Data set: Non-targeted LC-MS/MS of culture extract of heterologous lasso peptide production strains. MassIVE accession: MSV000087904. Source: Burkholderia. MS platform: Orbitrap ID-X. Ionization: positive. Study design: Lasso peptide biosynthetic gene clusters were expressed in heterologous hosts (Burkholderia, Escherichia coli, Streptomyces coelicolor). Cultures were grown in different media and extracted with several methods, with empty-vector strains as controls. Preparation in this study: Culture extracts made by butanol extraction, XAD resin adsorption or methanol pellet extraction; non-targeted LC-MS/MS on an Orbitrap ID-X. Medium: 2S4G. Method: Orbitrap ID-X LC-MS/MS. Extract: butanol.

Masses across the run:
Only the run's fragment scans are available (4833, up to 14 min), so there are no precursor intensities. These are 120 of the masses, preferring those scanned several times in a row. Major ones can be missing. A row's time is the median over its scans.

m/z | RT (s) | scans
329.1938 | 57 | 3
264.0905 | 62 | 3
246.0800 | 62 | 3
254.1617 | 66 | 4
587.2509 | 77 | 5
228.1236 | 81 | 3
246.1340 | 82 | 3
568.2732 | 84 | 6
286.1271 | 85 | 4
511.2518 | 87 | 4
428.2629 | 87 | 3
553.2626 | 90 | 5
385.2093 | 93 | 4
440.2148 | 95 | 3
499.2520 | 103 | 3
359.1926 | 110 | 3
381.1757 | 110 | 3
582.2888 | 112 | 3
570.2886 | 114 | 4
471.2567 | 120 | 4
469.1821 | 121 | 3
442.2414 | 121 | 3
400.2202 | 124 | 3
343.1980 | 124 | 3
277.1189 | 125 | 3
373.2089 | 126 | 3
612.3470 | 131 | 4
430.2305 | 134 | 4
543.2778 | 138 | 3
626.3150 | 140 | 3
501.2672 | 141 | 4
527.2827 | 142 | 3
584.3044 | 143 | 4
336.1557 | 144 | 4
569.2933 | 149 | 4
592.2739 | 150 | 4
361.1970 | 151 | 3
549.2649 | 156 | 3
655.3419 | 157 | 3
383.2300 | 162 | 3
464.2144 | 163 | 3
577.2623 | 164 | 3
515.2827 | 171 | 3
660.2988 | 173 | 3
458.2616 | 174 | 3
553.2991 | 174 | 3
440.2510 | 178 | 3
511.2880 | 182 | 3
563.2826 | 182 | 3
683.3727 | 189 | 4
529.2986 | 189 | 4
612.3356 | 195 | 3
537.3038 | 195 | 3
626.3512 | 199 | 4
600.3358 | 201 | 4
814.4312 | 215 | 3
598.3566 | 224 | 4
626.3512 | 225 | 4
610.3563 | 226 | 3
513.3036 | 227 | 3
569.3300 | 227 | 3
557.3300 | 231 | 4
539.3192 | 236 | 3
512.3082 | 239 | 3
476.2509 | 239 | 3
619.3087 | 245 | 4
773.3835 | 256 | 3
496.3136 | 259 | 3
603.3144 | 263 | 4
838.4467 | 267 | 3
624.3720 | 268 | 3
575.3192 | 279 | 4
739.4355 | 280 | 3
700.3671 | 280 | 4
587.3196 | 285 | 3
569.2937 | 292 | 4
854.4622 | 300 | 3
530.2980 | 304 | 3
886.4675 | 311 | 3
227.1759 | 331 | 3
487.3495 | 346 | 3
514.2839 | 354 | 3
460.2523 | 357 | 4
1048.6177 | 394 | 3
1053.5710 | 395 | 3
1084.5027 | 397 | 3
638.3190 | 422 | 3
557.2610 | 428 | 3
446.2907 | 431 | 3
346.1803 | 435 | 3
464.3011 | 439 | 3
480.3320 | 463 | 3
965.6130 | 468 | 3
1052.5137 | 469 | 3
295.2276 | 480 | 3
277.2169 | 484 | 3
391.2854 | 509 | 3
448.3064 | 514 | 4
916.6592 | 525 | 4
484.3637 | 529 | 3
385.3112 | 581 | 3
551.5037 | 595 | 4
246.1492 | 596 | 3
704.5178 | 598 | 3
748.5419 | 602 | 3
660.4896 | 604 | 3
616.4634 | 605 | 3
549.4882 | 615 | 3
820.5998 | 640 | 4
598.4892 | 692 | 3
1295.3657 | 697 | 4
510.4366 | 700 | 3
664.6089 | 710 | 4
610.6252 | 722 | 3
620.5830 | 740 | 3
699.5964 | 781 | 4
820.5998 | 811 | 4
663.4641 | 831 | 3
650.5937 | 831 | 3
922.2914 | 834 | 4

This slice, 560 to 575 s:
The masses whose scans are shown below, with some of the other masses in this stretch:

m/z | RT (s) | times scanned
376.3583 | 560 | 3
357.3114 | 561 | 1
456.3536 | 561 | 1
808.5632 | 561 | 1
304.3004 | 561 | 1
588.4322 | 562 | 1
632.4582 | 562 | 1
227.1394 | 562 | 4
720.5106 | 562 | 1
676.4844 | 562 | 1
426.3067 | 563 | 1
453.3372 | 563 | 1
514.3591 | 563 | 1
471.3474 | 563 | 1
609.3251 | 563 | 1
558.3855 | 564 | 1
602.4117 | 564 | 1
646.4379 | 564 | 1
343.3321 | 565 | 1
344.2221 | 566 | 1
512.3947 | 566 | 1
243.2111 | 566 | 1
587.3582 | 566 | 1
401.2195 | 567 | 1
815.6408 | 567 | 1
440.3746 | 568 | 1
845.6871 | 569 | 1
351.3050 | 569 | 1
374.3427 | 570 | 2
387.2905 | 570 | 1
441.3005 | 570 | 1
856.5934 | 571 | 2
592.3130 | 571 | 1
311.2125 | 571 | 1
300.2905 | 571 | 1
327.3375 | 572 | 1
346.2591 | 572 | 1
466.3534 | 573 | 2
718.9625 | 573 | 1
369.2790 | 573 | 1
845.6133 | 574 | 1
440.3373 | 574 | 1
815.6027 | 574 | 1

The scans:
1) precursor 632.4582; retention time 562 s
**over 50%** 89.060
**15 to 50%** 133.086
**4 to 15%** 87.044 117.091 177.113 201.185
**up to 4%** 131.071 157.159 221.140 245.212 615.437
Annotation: [M+NH4]+ of C30H62O12; best candidate, uncertain: CCCCCCCCOCCOCCOCCOCCOCCOCCOCCOCCOCCOCCOCCO. Confidence 0.61.
Annotated peaks: 201.185: C12H25O2+; 177.113: C8H17O4+; 133.086: C6H13O3+; 117.091: C6H13O2+; 89.060: C4H9O2+; 87.044: C4H7O2+
Ranked candidates for C30H62O12 [M+NH4]+: CCCCCCCCOCCOCCOCCOCCOCCOCCOCCOCCOCCOCCOCCO (0.61); none of these (0.39)

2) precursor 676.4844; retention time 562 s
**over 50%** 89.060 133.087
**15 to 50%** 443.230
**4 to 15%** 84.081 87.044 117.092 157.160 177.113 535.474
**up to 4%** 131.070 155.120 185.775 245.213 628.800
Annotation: [M+NH4]+ of C32H66O13; best candidate, uncertain: CCCCCCCCOCCOCCOCCOCCOCCOCCOCCOCCOCCOCCOCCOCCO. Confidence 0.68.
Annotated peaks: 177.113: C8H17O4+; 133.087: C6H13O3+; 117.092: C6H13O2+; 89.060: C4H9O2+; 87.044: C4H7O2+
Ranked candidates for C32H66O13 [M+NH4]+: CCCCCCCCOCCOCCOCCOCCOCCOCCOCCOCCOCCOCCOCCOCCO (0.68); none of these (0.32)

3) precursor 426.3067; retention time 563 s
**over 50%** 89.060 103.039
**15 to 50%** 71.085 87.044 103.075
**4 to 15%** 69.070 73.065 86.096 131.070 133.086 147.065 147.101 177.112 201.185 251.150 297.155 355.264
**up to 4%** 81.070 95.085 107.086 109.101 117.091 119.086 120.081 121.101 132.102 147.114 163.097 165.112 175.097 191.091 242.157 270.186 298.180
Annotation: Likely formula C20H40O8 ([M+NH4]+, ion C20H44NO8+). Confidence 0.96. Likely class: Carboxylic acids and derivatives.
Annotated peaks: 297.155: C12H25O8+; 201.185: C12H25O2+; 177.112: C8H17O4+; 147.101: C7H15O3+; 147.065: C6H11O4+; 133.086: C6H13O3+; 131.070: C6H11O3+; 103.075: C5H11O2+; 103.039: C4H7O3+; 89.060: C4H9O2+; 87.044: C4H7O2+; 73.065: C4H9O+; 71.085: C5H11+; 69.070: C5H9+

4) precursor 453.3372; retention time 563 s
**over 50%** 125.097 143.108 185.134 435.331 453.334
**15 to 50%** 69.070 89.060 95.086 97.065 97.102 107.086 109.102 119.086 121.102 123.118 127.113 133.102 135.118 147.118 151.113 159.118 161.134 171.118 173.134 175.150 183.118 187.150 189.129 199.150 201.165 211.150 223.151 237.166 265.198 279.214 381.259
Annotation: The ion is C30H45O3+.

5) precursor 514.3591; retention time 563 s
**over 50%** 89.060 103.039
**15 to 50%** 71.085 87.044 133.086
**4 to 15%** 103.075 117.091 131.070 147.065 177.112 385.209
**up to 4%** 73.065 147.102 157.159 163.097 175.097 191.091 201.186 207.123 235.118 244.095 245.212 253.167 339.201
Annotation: [M+NH4]+ of C24H48O10; best candidate, uncertain: CCCCCCCCOCCOCCOCCOCCOCCOCCOCCOCC(=O)O. Confidence 0.52. Likely class: Carboxylic acids and derivatives.
Annotated peaks: 177.112: C8H17O4+; 147.065: C6H11O4+; 133.086: C6H13O3+; 131.070: C6H11O3+; 117.091: C6H13O2+; 103.075: C5H11O2+; 103.039: C4H7O3+; 89.060: C4H9O2+; 87.044: C4H7O2+; 71.085: C5H11+
Ranked candidates for C24H48O10 [M+NH4]+: CCCCCCCCOCCOCCOCCOCCOCCOCCOCCOCC(=O)O (0.52); none of these (0.48)

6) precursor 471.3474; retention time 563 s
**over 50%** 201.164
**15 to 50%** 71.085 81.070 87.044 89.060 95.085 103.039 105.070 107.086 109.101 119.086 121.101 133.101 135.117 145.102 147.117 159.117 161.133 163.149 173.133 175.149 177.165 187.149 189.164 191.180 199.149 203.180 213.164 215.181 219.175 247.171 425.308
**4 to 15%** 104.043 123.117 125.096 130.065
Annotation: Likely formula C30H46O4 ([M+H]+, ion C30H47O4+). Confidence 0.79. Likely class: Prenol lipids.
Annotated peaks: 219.175: C15H23O+; 213.164: C16H21+; 203.180: C15H23+; 201.164: C15H21+; 199.149: C15H19+; 191.180: C14H23+; 189.164: C14H21+; 187.149: C14H19+; 177.165: C13H21+; 175.149: C13H19+; 173.133: C13H17+; 163.149: C12H19+; 161.133: C12H17+; 159.117: C12H15+; 147.117: C11H15+; 145.102: C11H13+; 135.117: C10H15+; 133.101: C10H13+; 125.096: C8H13O+; 123.117: C9H15+; 121.101: C9H13+; 119.086: C9H11+; 109.101: C8H13+; 107.086: C8H11+; 105.070: C8H9+; 103.039: C4H7O3+; 95.085: C7H11+; 87.044: C4H7O2+; 81.070: C6H9+; 71.085: C5H11+
Ranked candidates: CC1(C)CCC2(C(=O)O)CCC3(C)C(=CCC4C5(C)CCC(=O)C(C)(CO)C5CCC43C)C2C1 as [M+H]+ (0.08); C=C(C)C1CCC2(C(=O)O)CCC3(C)C(CCC4C5(C)CCC(=O)C(C)(C)C5C(O)CC43C)C12 as [M+H]+ (0.07); Asiatic Acid, CC1CCC2(C(=O)O)CCC3(C)C(=CCC4C5(C)CC(O)C(O)C(C)(CO)C5CCC43C)C2C1C as [M+H-H2O]+ (0.03); none of these (0.82)

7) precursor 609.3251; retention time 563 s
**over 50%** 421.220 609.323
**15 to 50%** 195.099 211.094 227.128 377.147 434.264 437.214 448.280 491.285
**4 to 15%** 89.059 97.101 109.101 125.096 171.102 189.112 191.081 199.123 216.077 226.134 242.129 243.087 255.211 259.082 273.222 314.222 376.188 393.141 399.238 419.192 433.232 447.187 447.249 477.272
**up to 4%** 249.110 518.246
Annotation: Fragments with one fitting formula: 171.102 C9H15O3+, 125.096 C8H13O+, 109.101 C8H13+, 97.101 C7H13+, 89.059 C4H9O2+.

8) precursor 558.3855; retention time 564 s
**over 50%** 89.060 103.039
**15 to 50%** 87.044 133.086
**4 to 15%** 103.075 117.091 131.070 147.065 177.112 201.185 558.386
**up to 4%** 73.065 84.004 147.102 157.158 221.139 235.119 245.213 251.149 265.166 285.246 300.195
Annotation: [M+NH4]+ of C26H52O11; best candidate, uncertain: CCCCCCCCOCCOCCOCCOCCOCCOCCOCCOCCOCC(=O)O. Confidence 0.52. Likely class: Carboxylic acids and derivatives.
Annotated peaks: 558.386: C26H56NO11+ (precursor); 201.185: C12H25O2+; 177.112: C8H17O4+; 147.065: C6H11O4+; 133.086: C6H13O3+; 131.070: C6H11O3+; 117.091: C6H13O2+; 103.075: C5H11O2+; 103.039: C4H7O3+; 89.060: C4H9O2+; 87.044: C4H7O2+
Ranked candidates for C26H52O11 [M+NH4]+: CCCCCCCCOCCOCCOCCOCCOCCOCCOCCOCCOCC(=O)O (0.52); none of these (0.48)

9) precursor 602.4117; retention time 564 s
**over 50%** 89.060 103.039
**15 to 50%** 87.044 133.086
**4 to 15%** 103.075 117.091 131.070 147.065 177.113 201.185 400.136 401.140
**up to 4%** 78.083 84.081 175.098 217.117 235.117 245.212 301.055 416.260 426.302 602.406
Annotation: Likely formula C28H56O12 ([M+NH4]+, ion C28H60NO12+). Confidence 0.99. Likely class: Carboxylic acids and derivatives.
Annotated peaks: 602.406: C28H60NO12+ (precursor); 201.185: C12H25O2+; 177.113: C8H17O4+; 147.065: C6H11O4+; 133.086: C6H13O3+; 131.070: C6H11O3+; 117.091: C6H13O2+; 103.075: C5H11O2+; 103.039: C4H7O3+; 89.060: C4H9O2+; 87.044: C4H7O2+
Ranked candidates for C28H56O12 [M+NH4]+: CCCCCCCCOCCOCCOCCOCCOCCOCCOCCOCCOCCOCC(=O)O (0.43); CCCCOCCOCCOCCOCCOCCOCCOCCOCCOCCOCC(=O)OC(C)(C)C (0.08); none of these (0.49)

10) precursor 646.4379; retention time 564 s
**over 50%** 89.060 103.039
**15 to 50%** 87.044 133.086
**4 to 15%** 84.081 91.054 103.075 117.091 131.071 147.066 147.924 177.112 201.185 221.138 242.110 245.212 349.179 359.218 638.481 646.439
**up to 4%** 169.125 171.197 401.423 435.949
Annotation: Likely formula C30H60O13 ([M+NH4]+, ion C30H64NO13+). Confidence 0.97.
Annotated peaks: 646.439: C30H64NO13+ (precursor); 349.179: C23H25O3+; 221.138: C10H21O5+; 201.185: C12H25O2+; 177.112: C8H17O4+; 147.066: C6H11O4+; 133.086: C6H13O3+; 131.071: C6H11O3+; 117.091: C6H13O2+; 103.075: C5H11O2+; 103.039: C4H7O3+; 91.054: C7H7+; 89.060: C4H9O2+; 87.044: C4H7O2+
Ranked candidates for C30H60O13 [M+NH4]+: CCCCCCCCOCCOCCOCCOCCOCCOCCOCCOCCOCCOCCOCC(=O)O (0.23); CCCCOCCOCCOCCOCCOCCOCCOCCOCCOCCOCCOCC(=O)OC(C)(C)C (0.22); none of these (0.55)

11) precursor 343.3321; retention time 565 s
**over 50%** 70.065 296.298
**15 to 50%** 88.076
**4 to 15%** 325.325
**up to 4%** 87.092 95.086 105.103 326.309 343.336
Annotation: Likely formula C20H42N2O2 ([M+H]+, ion C20H43N2O2+). Confidence 0.89.
Annotated peaks: 343.336: C20H43N2O2+ (precursor); 88.076: C4H10NO+; 70.065: C4H8N+

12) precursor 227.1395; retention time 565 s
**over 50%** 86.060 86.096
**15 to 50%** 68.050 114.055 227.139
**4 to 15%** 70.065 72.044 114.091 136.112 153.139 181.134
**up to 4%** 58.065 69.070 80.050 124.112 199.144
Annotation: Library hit: cyclo(L-Leu-L-4-Hyp); C11H18N2O3; [M+H]+; CC(C)CC1NC(=O)C2CC(O)CN2C1=O. A positional isomer or stereoisomer could give the same spectrum. Compound class: Organic acids and derivatives > Carboxylic acids and derivatives.
Annotated peaks: 227.139: C11H19N2O3+ (precursor); 199.144: C10H19N2O2+ (CO lost); 181.134: C10H17N2O+ (CH2O2 lost); 153.139: C9H17N2+ (C2H2O3 lost); 136.112: C9H14N+ (C2H5NO3 lost); 124.112: C8H14N+; 114.091: C6H12NO+; 114.055: C5H8NO2+; 86.096: C5H12N+; 86.060: C4H8NO+; 80.050: C5H6N+; 72.044: C3H6NO+; 70.065: C4H8N+; 69.070: C5H9+; 68.050: C4H6N+; 58.065: C3H8N+

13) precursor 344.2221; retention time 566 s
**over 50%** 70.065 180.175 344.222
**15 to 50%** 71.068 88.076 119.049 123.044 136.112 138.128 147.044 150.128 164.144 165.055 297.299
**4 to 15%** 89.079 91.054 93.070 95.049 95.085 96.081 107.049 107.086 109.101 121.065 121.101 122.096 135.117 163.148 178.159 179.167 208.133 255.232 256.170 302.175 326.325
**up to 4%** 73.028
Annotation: Likely formula C21H29NO3 ([M+H]+, ion C21H30NO3+). Confidence 0.80. Likely class: Carboxylic acids and derivatives.
Annotated peaks: 344.222: C21H30NO3+ (precursor); 302.175: C18H24NO3+ (C3H6 lost); 256.170: C17H22NO+ (C4H8O2 lost); 208.133: C12H18NO2+; 180.175: C12H22N+; 178.159: C12H20N+; 165.055: C9H9O3+; 164.144: C11H18N+; 163.148: C12H19+; 150.128: C10H16N+; 147.044: C9H7O2+; 138.128: C9H16N+; 136.112: C9H14N+; 135.117: C10H15+; 123.044: C7H7O2+; 122.096: C8H12N+; 121.101: C9H13+; 121.065: C8H9O+; 119.049: C8H7O+; 109.101: C8H13+; 107.086: C8H11+; 107.049: C7H7O+; 96.081: C6H10N+; 95.085: C7H11+; 95.049: C6H7O+; 93.070: C7H9+; 91.054: C7H7+; 88.076: C4H10NO+; 70.065: C4H8N+

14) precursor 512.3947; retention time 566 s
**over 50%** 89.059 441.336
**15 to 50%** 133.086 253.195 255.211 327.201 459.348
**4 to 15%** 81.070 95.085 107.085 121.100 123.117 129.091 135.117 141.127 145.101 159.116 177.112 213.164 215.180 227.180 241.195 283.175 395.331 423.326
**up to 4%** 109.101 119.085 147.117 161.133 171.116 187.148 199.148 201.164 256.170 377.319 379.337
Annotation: Likely formula C29H50O6 ([M+NH4]+, ion C29H54NO6+). Confidence 0.92.
Annotated peaks: 459.348: C29H47O4+ (2 H2O + NH3 lost); 441.336: C29H45O3+; 423.326: C29H43O2+; 395.331: C28H43O+; 255.211: C19H27+; 253.195: C19H25+; 241.195: C18H25+; 227.180: C17H23+; 215.180: C16H23+; 213.164: C16H21+; 159.116: C12H15+; 145.101: C11H13+; 141.127: C9H17O+; 135.117: C10H15+; 129.091: C7H13O2+; 123.117: C9H15+; 121.100: C9H13+; 107.085: C8H11+; 95.085: C7H11+; 81.070: C6H9+

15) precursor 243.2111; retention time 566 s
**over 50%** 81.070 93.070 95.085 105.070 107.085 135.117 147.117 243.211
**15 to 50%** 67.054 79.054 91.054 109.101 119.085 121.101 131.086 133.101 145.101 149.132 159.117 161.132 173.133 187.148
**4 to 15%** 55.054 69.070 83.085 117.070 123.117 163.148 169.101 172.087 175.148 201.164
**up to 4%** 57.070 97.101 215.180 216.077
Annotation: The ion is C18H27+. Confidence 1.00.
Annotated peaks: 243.211: C18H27+ (precursor); 201.164: C15H21+ (C3H6 lost); 187.148: C14H19+ (C4H8 lost); 175.148: C13H19+ (C5H8 lost); 173.133: C13H17+ (C5H10 lost); 163.148: C12H19+ (C6H8 lost); 161.132: C12H17+ (C6H10 lost); 159.117: C12H15+ (C6H12 lost); 149.132: C11H17+ (C7H10 lost); 147.117: C11H15+ (C7H12 lost); 145.101: C11H13+ (C7H14 lost); 135.117: C10H15+; 133.101: C10H13+; 131.086: C10H11+; 123.117: C9H15+; 121.101: C9H13+; 119.085: C9H11+; 117.070: C9H9+; 109.101: C8H13+; 107.085: C8H11+; 105.070: C8H9+; 95.085: C7H11+; 93.070: C7H9+; 91.054: C7H7+; 83.085: C6H11+; 81.070: C6H9+; 79.054: C6H7+; 69.070: C5H9+; 67.054: C5H7+; 55.054: C4H7+

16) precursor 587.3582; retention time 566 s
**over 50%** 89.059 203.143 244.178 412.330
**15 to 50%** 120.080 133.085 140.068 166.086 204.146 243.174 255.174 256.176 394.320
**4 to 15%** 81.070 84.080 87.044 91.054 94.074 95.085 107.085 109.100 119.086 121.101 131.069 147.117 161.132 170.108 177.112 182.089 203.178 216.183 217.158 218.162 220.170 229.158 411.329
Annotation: Fragments with one fitting formula: 161.132 C12H17+, 147.117 C11H15+, 121.101 C9H13+, 120.080 C8H10N+, 119.086 C9H11+, 107.085 C8H11+, 95.085 C7H11+, 91.054 C7H7+, 89.059 C4H9O2+, 87.044 C4H7O2+, 84.080 C5H10N+, 81.070 C6H9+. Commonly read as 120.080 (phenylalanine immonium), 89.059 (polyethylene glycol unit), though other structures fit.

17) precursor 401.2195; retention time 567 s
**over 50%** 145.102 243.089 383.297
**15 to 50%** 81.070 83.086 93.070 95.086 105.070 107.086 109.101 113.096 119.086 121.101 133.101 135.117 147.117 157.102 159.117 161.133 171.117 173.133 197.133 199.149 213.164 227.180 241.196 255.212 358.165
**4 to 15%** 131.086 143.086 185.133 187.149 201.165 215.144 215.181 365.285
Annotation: Fragments with one fitting formula: 173.133 C13H17+, 171.117 C13H15+, 161.133 C12H17+, 159.117 C12H15+, 157.102 C12H13+, 147.117 C11H15+, 145.102 C11H13+, 143.086 C11H11+, 135.117 C10H15+, 133.101 C10H13+, 131.086 C10H11+, 121.101 C9H13+, 119.086 C9H11+, 113.096 C7H13O+, 109.101 C8H13+, 107.086 C8H11+, 105.070 C8H9+, 95.086 C7H11+, 93.070 C7H9+, 83.086 C6H11+, 81.070 C6H9+.

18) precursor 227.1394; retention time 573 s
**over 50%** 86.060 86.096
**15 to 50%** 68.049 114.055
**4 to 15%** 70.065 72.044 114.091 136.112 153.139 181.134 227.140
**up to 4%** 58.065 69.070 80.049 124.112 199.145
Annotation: Neutral formula C11H18N2O3 ([M+H]+); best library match cyclo(L-Leu-L-4-Hyp), SMILES C(C(C)C)C1NC(=O)C2CC(O)CN2C1=O. A positional isomer or stereoisomer could give the same spectrum. Compound class: Organic acids and derivatives / Carboxylic acids and derivatives.
Annotated peaks: 227.140: C11H19N2O3+ (precursor); 199.145: C10H19N2O2+ (CO lost); 181.134: C10H17N2O+ (CH2O2 lost); 153.139: C9H17N2+ (C2H2O3 lost); 136.112: C9H14N+ (C2H5NO3 lost); 124.112: C8H14N+; 114.091: C6H12NO+; 114.055: C5H8NO2+; 86.096: C5H12N+; 86.060: C4H8NO+; 80.049: C5H6N+; 72.044: C3H6NO+; 70.065: C4H8N+; 69.070: C5H9+; 68.049: C4H6N+; 58.065: C3H8N+

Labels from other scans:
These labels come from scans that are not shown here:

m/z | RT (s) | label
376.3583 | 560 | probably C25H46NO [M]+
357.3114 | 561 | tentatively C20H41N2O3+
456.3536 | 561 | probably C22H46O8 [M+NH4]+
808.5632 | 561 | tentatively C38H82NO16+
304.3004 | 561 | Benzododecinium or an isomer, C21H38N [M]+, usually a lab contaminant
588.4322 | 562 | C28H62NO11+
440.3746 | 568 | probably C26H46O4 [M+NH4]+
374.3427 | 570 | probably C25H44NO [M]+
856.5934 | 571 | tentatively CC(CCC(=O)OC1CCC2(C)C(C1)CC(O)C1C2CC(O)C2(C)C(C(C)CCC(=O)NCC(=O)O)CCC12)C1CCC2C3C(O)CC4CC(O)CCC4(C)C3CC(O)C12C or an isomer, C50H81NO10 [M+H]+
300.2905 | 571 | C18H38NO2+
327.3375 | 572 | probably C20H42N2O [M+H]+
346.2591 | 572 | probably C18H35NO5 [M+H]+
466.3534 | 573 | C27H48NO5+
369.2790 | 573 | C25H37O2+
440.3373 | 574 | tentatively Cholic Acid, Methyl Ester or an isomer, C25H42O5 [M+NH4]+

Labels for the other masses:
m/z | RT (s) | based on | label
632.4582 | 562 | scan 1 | tentatively CCCCCCCCOCCOCCOCCOCCOCCOCCOCCOCCOCCOCCOCCO, C30H62O12 [M+NH4]+, usually a lab contaminant
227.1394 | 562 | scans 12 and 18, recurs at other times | putatively cyclo(L-Leu-L-4-Hyp) or an isomer, C11H18N2O3 [M+H]+ (perhaps background, or a peak's tail)
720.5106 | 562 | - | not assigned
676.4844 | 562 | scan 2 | tentatively CCCCCCCCOCCOCCOCCOCCOCCOCCOCCOCCOCCOCCOCCOCCO, C32H66O13 [M+NH4]+, usually a lab contaminant
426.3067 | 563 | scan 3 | probably C20H40O8 [M+NH4]+
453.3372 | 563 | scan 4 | probably C30H45O3+
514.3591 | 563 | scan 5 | tentatively CCCCCCCCOCCOCCOCCOCCOCCOCCOCCOCC(=O)O, C24H48O10 [M+NH4]+, usually a lab contaminant
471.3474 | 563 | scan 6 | probably C30H46O4 [M+H]+
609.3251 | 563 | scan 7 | not assigned
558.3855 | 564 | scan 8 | tentatively CCCCCCCCOCCOCCOCCOCCOCCOCCOCCOCCOCC(=O)O, C26H52O11 [M+NH4]+, usually a lab contaminant
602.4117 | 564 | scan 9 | probably C28H56O12 [M+NH4]+
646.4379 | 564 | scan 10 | probably C30H60O13 [M+NH4]+
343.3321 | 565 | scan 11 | probably C20H42N2O2 [M+H]+
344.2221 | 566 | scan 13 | probably C21H29NO3 [M+H]+
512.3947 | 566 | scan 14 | probably C29H50O6 [M+NH4]+
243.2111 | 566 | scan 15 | C18H27+
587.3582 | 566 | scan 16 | not assigned
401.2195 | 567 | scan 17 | not assigned
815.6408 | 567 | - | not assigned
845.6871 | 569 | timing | probably [2M+H]+ of the molecule that gives 440.3746 (C26H46O4)
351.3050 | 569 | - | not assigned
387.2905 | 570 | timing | probably [M+H-2H2O]+ of the molecule that gives 440.3373 (tentatively Cholic Acid, Methyl Ester or an isomer)
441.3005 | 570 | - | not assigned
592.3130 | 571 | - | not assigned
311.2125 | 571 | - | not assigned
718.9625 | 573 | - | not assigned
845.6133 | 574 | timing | probably [2M+H]+ of the molecule that gives 440.3373 (tentatively Cholic Acid, Methyl Ester or an isomer)
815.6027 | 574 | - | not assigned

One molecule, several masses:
- At 568 s, 2 masses probably come from one molecule, C26H46O4: 440.3746 [M+NH4]+ and 845.6871 [2M+H]+.
- At 574 s, 3 masses probably come from one molecule, tentatively Cholic Acid, Methyl Ester or an isomer (C25H42O5): 440.3373 [M+NH4]+, 387.2905 [M+H-2H2O]+ and 845.6133 [2M+H]+.